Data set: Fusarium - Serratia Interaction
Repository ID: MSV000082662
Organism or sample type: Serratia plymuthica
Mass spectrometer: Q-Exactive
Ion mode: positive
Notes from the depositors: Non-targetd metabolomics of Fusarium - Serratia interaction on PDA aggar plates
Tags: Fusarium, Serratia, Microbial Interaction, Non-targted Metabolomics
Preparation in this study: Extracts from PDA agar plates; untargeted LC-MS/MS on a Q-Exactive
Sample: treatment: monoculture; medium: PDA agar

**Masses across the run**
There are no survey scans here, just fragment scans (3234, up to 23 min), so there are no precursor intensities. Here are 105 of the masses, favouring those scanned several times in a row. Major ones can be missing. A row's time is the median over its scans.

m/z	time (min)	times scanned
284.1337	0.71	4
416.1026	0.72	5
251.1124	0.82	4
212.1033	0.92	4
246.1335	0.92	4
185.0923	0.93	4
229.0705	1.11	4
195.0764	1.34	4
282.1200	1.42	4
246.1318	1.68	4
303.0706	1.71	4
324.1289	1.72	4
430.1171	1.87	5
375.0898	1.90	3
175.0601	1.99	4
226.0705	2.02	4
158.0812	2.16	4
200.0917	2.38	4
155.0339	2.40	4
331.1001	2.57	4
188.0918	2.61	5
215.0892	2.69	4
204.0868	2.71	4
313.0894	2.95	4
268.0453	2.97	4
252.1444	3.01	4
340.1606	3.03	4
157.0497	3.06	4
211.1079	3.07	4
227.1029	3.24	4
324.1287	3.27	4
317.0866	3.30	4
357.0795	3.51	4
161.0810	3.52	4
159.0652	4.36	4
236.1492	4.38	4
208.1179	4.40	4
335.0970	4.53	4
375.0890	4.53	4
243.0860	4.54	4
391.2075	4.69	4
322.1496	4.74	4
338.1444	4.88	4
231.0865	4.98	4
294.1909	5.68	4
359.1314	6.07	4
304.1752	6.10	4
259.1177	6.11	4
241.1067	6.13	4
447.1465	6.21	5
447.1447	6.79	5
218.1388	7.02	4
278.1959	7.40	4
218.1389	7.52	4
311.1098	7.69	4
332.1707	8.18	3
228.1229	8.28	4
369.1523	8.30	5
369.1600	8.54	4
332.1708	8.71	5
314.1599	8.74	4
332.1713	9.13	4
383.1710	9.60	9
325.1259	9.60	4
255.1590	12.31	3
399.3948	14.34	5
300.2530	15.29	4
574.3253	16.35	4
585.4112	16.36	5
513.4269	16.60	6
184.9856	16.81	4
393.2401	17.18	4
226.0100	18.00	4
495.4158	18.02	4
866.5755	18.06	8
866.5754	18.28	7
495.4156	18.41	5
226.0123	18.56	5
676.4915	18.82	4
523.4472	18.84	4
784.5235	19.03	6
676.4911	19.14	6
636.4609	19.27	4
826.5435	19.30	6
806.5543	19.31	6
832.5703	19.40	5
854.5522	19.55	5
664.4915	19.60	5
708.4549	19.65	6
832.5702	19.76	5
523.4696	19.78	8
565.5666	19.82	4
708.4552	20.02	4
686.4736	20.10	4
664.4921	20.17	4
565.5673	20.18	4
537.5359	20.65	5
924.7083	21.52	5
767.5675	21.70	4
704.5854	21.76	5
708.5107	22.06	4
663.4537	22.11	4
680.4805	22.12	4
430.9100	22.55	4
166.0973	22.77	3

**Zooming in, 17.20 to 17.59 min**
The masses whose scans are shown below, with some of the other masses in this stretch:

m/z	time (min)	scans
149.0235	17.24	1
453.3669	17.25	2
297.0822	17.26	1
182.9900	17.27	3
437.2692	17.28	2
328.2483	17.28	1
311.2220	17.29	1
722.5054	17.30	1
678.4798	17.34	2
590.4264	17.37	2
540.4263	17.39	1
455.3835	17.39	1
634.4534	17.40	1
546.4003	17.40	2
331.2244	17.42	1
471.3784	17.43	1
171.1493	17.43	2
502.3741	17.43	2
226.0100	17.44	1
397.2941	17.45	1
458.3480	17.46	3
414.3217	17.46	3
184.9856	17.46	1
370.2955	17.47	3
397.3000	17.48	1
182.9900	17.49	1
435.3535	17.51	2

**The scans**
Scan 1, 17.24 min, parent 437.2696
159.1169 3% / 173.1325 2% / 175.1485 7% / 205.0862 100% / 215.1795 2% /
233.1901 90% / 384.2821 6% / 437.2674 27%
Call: Composition C28H37O4+; not identified further. Confidence 0.91.
Peaks:
175.1485 = C13H19+
205.0862 = C12H13O3+
233.1901 = C16H25O+
437.2674 = precursor

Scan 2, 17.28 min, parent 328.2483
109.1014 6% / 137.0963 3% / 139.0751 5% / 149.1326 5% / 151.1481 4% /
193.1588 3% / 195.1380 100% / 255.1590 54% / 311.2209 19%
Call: Composition C18H34NO4+; not identified further. Confidence 0.99.
Peaks:
109.1014 = C8H13+
139.0751 = C8H11O2+
149.1326 = C11H17+
195.1380 = C12H19O2+
255.1590 = C14H23O4+
311.2209 = C18H31O4+

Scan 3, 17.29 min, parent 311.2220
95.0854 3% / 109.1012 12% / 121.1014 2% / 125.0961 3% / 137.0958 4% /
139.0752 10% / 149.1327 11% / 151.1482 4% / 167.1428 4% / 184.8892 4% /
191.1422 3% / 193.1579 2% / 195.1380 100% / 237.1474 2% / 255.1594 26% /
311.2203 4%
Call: Composition C18H31O4+; not identified further. Confidence 0.98.
Peaks:
109.1012 = C8H13+
139.0752 = C8H11O2+
149.1327 = C11H17+
151.1482 = C11H19+
195.1380 = C12H19O2+
255.1594 = C14H23O4+
311.2203 = precursor

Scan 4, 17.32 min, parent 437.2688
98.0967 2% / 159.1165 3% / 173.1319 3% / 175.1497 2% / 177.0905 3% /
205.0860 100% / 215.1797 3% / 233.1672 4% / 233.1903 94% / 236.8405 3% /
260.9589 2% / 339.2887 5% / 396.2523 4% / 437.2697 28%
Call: Composition C28H37O4+; not identified further. Confidence 0.91.
Peaks:
205.0860 = C12H13O3+
233.1903 = C16H25O+
437.2697 = precursor

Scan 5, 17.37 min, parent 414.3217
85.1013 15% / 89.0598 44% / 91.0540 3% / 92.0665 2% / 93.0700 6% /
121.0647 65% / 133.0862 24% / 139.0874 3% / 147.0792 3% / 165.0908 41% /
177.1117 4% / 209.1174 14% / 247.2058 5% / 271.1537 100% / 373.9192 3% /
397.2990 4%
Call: Composition C23H44NO5+; not identified further. Confidence 1.00.
Peaks:
85.1013 = C6H13+
93.0700 = C7H9+
121.0647 = C8H9O+
165.0908 = C10H13O2+
209.1174 = C12H17O3+
271.1537 = C14H23O5+

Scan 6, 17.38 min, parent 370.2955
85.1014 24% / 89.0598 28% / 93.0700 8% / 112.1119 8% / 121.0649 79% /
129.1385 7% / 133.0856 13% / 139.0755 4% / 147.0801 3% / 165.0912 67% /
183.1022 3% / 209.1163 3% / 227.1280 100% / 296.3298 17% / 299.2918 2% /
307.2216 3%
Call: Composition C21H40NO4+; not identified further. Confidence 1.00. Class: Phenol ethers.
Peaks:
85.1014 = C6H13+
93.0700 = C7H9+
121.0649 = C8H9O+
165.0912 = C10H13O2+
227.1280 = C12H19O4+

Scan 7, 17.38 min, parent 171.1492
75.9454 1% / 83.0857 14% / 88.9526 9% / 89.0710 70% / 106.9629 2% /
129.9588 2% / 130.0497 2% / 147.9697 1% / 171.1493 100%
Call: Likely formula C9H18N2O ([M+H]+, ion C9H19N2O+). Confidence 0.93.
Peaks:
83.0857 = C6H11+
89.0710 = C3H9N2O+
171.1493 = precursor
Chance of each structure for C9H18N2O [M+H]+:
2-amino-N-cyclohexylpropanamide, CC(N)C(=O)NC1CCCCC1: 0.08
2-(methylamino)-N-(1-methylcyclopentyl)acetamide, CNCC(=O)NC1(C)CCCC1: 0.04
1-Cyclohexyl-3-ethylurea, CCNC(=O)NC1CCCCC1: 0.04
none of these: 0.84

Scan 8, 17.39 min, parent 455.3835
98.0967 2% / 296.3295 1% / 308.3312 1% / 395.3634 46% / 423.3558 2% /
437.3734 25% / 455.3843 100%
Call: Best ion formula, uncertain: C26H51N2O4+. Confidence 0.89.
Peaks:
98.0967 = C6H12N+
395.3634 = C24H47N2O2+
437.3734 = C26H49N2O3+
455.3843 = precursor

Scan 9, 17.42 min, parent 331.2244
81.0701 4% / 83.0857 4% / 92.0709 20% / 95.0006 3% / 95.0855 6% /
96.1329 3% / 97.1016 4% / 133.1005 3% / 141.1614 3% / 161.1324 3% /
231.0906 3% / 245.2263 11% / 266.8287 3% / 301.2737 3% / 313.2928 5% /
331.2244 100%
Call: Fragments with one fitting formula: 161.1324 C12H17+, 133.1005 C10H13+, 97.1016 C7H13+, 95.0855 C7H11+, 92.0709 C3H10NO2+, 83.0857 C6H11+, 81.0701 C6H9+. No formula scored well. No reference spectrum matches.

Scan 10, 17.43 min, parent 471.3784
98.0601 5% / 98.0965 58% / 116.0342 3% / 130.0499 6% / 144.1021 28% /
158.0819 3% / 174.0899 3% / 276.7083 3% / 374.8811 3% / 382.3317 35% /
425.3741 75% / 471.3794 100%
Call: Likely formula C26H50N2O5 ([M+H]+, ion C26H51N2O5+). Confidence 0.85.
Peaks:
98.0601 = C5H8NO+
98.0965 = C6H12N+
116.0342 = C4H6NO3+
130.0499 = C5H8NO3+
144.1021 = C7H14NO2+
158.0819 = C7H12NO3+
382.3317 = C23H44NO3+
425.3741 = C25H49N2O3+
471.3794 = precursor

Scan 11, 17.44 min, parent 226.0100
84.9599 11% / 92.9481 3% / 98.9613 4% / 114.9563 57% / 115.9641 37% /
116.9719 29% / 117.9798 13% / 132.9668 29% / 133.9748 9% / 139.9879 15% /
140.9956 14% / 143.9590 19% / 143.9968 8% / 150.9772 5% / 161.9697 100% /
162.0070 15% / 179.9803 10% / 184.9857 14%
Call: Reads as inorganic or metal-containing ion. Confidence 0.80.

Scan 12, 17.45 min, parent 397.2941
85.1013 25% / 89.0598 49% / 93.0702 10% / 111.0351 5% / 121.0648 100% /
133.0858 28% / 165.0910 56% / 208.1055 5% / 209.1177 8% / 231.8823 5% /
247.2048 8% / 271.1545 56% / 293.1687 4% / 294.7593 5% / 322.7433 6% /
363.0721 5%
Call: Likely formula C23H40O5 ([M+H]+, ion C23H41O5+). Confidence 0.98.
Peaks:
85.1013 = C6H13+
93.0702 = C7H9+
121.0648 = C8H9O+
165.0910 = C10H13O2+
209.1177 = C12H17O3+
247.2048 = C17H27O+
271.1545 = C14H23O5+
Chance of each structure for C23H40O5 [M+H]+:
CCCCCCC(C)(C)c1ccc(OCCOCCOCCOCCO)cc1: 0.25
nonoxynol 4, CCCCCCCCCc1ccc(OCCOCCOCCOCCO)cc1: 0.19
none of these: 0.56

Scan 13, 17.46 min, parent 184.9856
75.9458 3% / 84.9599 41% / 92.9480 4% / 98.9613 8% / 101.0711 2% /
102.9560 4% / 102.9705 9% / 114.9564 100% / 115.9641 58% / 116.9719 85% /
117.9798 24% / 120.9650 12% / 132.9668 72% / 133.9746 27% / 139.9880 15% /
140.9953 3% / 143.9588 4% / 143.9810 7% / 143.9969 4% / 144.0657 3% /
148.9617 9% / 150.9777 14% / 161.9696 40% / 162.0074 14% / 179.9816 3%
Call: Reads as inorganic or metal-containing ion. Confidence 0.80.

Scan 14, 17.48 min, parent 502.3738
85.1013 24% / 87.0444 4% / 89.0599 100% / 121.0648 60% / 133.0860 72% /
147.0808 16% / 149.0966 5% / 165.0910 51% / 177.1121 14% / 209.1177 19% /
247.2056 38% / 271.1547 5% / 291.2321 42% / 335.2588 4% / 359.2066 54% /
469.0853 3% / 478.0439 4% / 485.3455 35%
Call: Likely formula C27H48O7 ([M+NH4]+, ion C27H52NO7+). Confidence 1.00. Class: Benzene and substituted derivatives.
Peaks:
85.1013 = C6H13+
87.0444 = C4H7O2+
121.0648 = C8H9O+
147.0808 = C10H11O+
149.0966 = C10H13O+
165.0910 = C10H13O2+
209.1177 = C12H17O3+
247.2056 = C17H27O+
271.1547 = C14H23O5+
359.2066 = C18H31O7+
485.3455 = C27H49O7+
Chance of each structure for C27H48O7 [M+NH4]+:
CCCCCCC(C)(C)c1ccc(OCCOCCOCCOCCOCCOCCO)cc1: 0.21
CCCCCCCCCc1ccc(OCCOCCOCCOCCOCCOCCO)cc1: 0.14
none of these: 0.65

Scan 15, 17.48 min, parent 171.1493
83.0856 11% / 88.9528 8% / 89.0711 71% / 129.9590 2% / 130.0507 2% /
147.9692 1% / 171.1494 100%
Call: Likely formula C9H18N2O ([M+H]+, ion C9H19N2O+). Confidence 0.93.
Peaks:
83.0856 = C6H11+
89.0711 = C3H9N2O+
171.1494 = precursor
Chance of each structure for C9H18N2O [M+H]+:
2-amino-N-cyclohexylpropanamide, CC(N)C(=O)NC1CCCCC1: 0.08
2-(methylamino)-N-(1-methylcyclopentyl)acetamide, CNCC(=O)NC1(C)CCCC1: 0.04
1-Cyclohexyl-3-ethylurea, CCNC(=O)NC1CCCCC1: 0.04
none of these: 0.84

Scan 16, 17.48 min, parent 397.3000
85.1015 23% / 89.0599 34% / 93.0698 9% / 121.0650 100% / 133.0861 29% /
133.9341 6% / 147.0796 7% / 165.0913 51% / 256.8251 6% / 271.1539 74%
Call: Fragments with one fitting formula: 133.0861 C6H13O3+, 121.0650 C8H9O+, 93.0698 C7H9+, 89.0599 C4H9O2+, 85.1015 C6H13+. Commonly read as 133.0861 (polyethylene glycol unit), 89.0599 (polyethylene glycol unit), though other structures fit. No formula scored well. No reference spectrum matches.

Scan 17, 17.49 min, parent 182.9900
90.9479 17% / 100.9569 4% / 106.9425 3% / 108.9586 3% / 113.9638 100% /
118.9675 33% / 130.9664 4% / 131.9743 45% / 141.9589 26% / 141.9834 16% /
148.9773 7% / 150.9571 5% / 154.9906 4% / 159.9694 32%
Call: Reads as inorganic or metal-containing ion. Confidence 0.80.

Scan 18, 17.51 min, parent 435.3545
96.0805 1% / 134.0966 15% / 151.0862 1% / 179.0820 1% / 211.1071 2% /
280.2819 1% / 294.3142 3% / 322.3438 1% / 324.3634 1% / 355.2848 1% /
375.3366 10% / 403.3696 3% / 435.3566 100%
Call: Fragments with one fitting formula: 134.0966 C9H12N+, 96.0805 C6H10N+. No formula scored well. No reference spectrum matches.

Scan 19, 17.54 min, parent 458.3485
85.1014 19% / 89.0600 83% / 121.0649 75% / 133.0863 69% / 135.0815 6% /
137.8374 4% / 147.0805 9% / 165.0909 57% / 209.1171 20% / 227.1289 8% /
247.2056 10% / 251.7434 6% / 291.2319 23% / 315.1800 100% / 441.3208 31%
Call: Likely formula C25H44O6 ([M+NH4]+, ion C25H48NO6+). Confidence 0.99.
Peaks:
85.1014 = C6H13+
121.0649 = C8H9O+
147.0805 = C10H11O+
165.0909 = C10H13O2+
209.1171 = C12H17O3+
227.1289 = C12H19O4+
247.2056 = C17H27O+
315.1800 = C16H27O6+
441.3208 = C25H45O6+
Chance of each structure for C25H44O6 [M+NH4]+:
CCCCCCC(C)(C)c1ccc(OCCOCCOCCOCCOCCO)cc1: 0.28
CCCCCCCCCc1ccc(OCCOCCOCCOCCOCCO)cc1: 0.14
none of these: 0.58

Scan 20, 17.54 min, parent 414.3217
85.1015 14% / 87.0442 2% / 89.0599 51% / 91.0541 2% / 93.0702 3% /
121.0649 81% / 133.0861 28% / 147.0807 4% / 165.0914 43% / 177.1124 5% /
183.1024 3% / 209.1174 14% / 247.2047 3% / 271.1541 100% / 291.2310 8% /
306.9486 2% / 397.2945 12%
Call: Appears at about the same time as scan 12, and the two masses fit one molecule, C23H40O5, as [M+H]+ there and [M+NH4]+ here. That would make the ion C23H44NO5+.
Peaks:
85.1015 = C6H13+
121.0649 = C8H9O+
165.0914 = C10H13O2+
209.1174 = C12H17O3+
271.1541 = C14H23O5+
397.2945 = C23H41O5+

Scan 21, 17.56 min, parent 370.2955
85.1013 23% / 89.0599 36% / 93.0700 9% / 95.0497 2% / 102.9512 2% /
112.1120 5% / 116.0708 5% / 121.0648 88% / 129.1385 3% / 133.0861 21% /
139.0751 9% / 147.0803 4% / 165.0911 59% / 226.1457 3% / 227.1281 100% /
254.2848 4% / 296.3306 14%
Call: Composition C21H40NO4+; not identified further. Confidence 1.00. Class: Phenol ethers.
Peaks:
85.1013 = C6H13+
93.0700 = C7H9+
121.0648 = C8H9O+
139.0751 = C8H11O2+
165.0911 = C10H13O2+
227.1281 = C12H19O4+

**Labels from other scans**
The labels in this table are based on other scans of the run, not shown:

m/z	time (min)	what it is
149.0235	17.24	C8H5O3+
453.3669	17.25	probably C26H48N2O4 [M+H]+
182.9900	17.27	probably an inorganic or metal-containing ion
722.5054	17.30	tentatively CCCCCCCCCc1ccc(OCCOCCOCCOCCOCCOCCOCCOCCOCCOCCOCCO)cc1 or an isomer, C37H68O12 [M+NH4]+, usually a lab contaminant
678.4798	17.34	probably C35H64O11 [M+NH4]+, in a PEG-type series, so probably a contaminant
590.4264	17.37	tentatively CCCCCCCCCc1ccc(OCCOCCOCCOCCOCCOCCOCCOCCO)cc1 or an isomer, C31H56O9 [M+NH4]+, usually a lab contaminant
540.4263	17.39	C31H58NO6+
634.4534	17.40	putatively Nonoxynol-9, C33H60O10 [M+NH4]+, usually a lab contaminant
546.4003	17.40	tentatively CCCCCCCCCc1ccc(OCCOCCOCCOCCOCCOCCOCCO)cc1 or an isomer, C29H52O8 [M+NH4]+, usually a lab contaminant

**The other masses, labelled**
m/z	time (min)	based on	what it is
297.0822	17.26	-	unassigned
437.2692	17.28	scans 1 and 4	C28H37O4+
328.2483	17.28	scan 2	C18H34NO4+
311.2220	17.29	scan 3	C18H31O4+
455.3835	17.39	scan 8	tentatively C26H51N2O4+
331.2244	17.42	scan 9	unassigned
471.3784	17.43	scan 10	probably C26H50N2O5 [M+H]+
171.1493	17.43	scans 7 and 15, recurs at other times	probably C9H18N2O [M+H]+ (perhaps background, or a peak's tail)
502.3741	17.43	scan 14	probably C27H48O7 [M+NH4]+, in a PEG-type series, so probably a contaminant
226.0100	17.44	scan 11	probably an inorganic or metal-containing ion
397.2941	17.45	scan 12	probably C23H40O5 [M+H]+
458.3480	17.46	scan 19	probably C25H44O6 [M+NH4]+, in a PEG-type series, so probably a contaminant
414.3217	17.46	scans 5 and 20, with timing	probably [M+NH4]+ of the molecule that gives 397.2941 (C23H40O5)
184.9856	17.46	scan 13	probably an inorganic or metal-containing ion
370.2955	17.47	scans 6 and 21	C21H40NO4+, in a PEG-type series, so probably a contaminant
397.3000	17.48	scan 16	unassigned
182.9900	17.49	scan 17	probably an inorganic or metal-containing ion
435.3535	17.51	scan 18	unassigned

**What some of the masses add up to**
- At 17.45 min, 2 masses probably come from one molecule, C23H40O5: 397.2941 [M+H]+ and 414.3217 [M+NH4]+.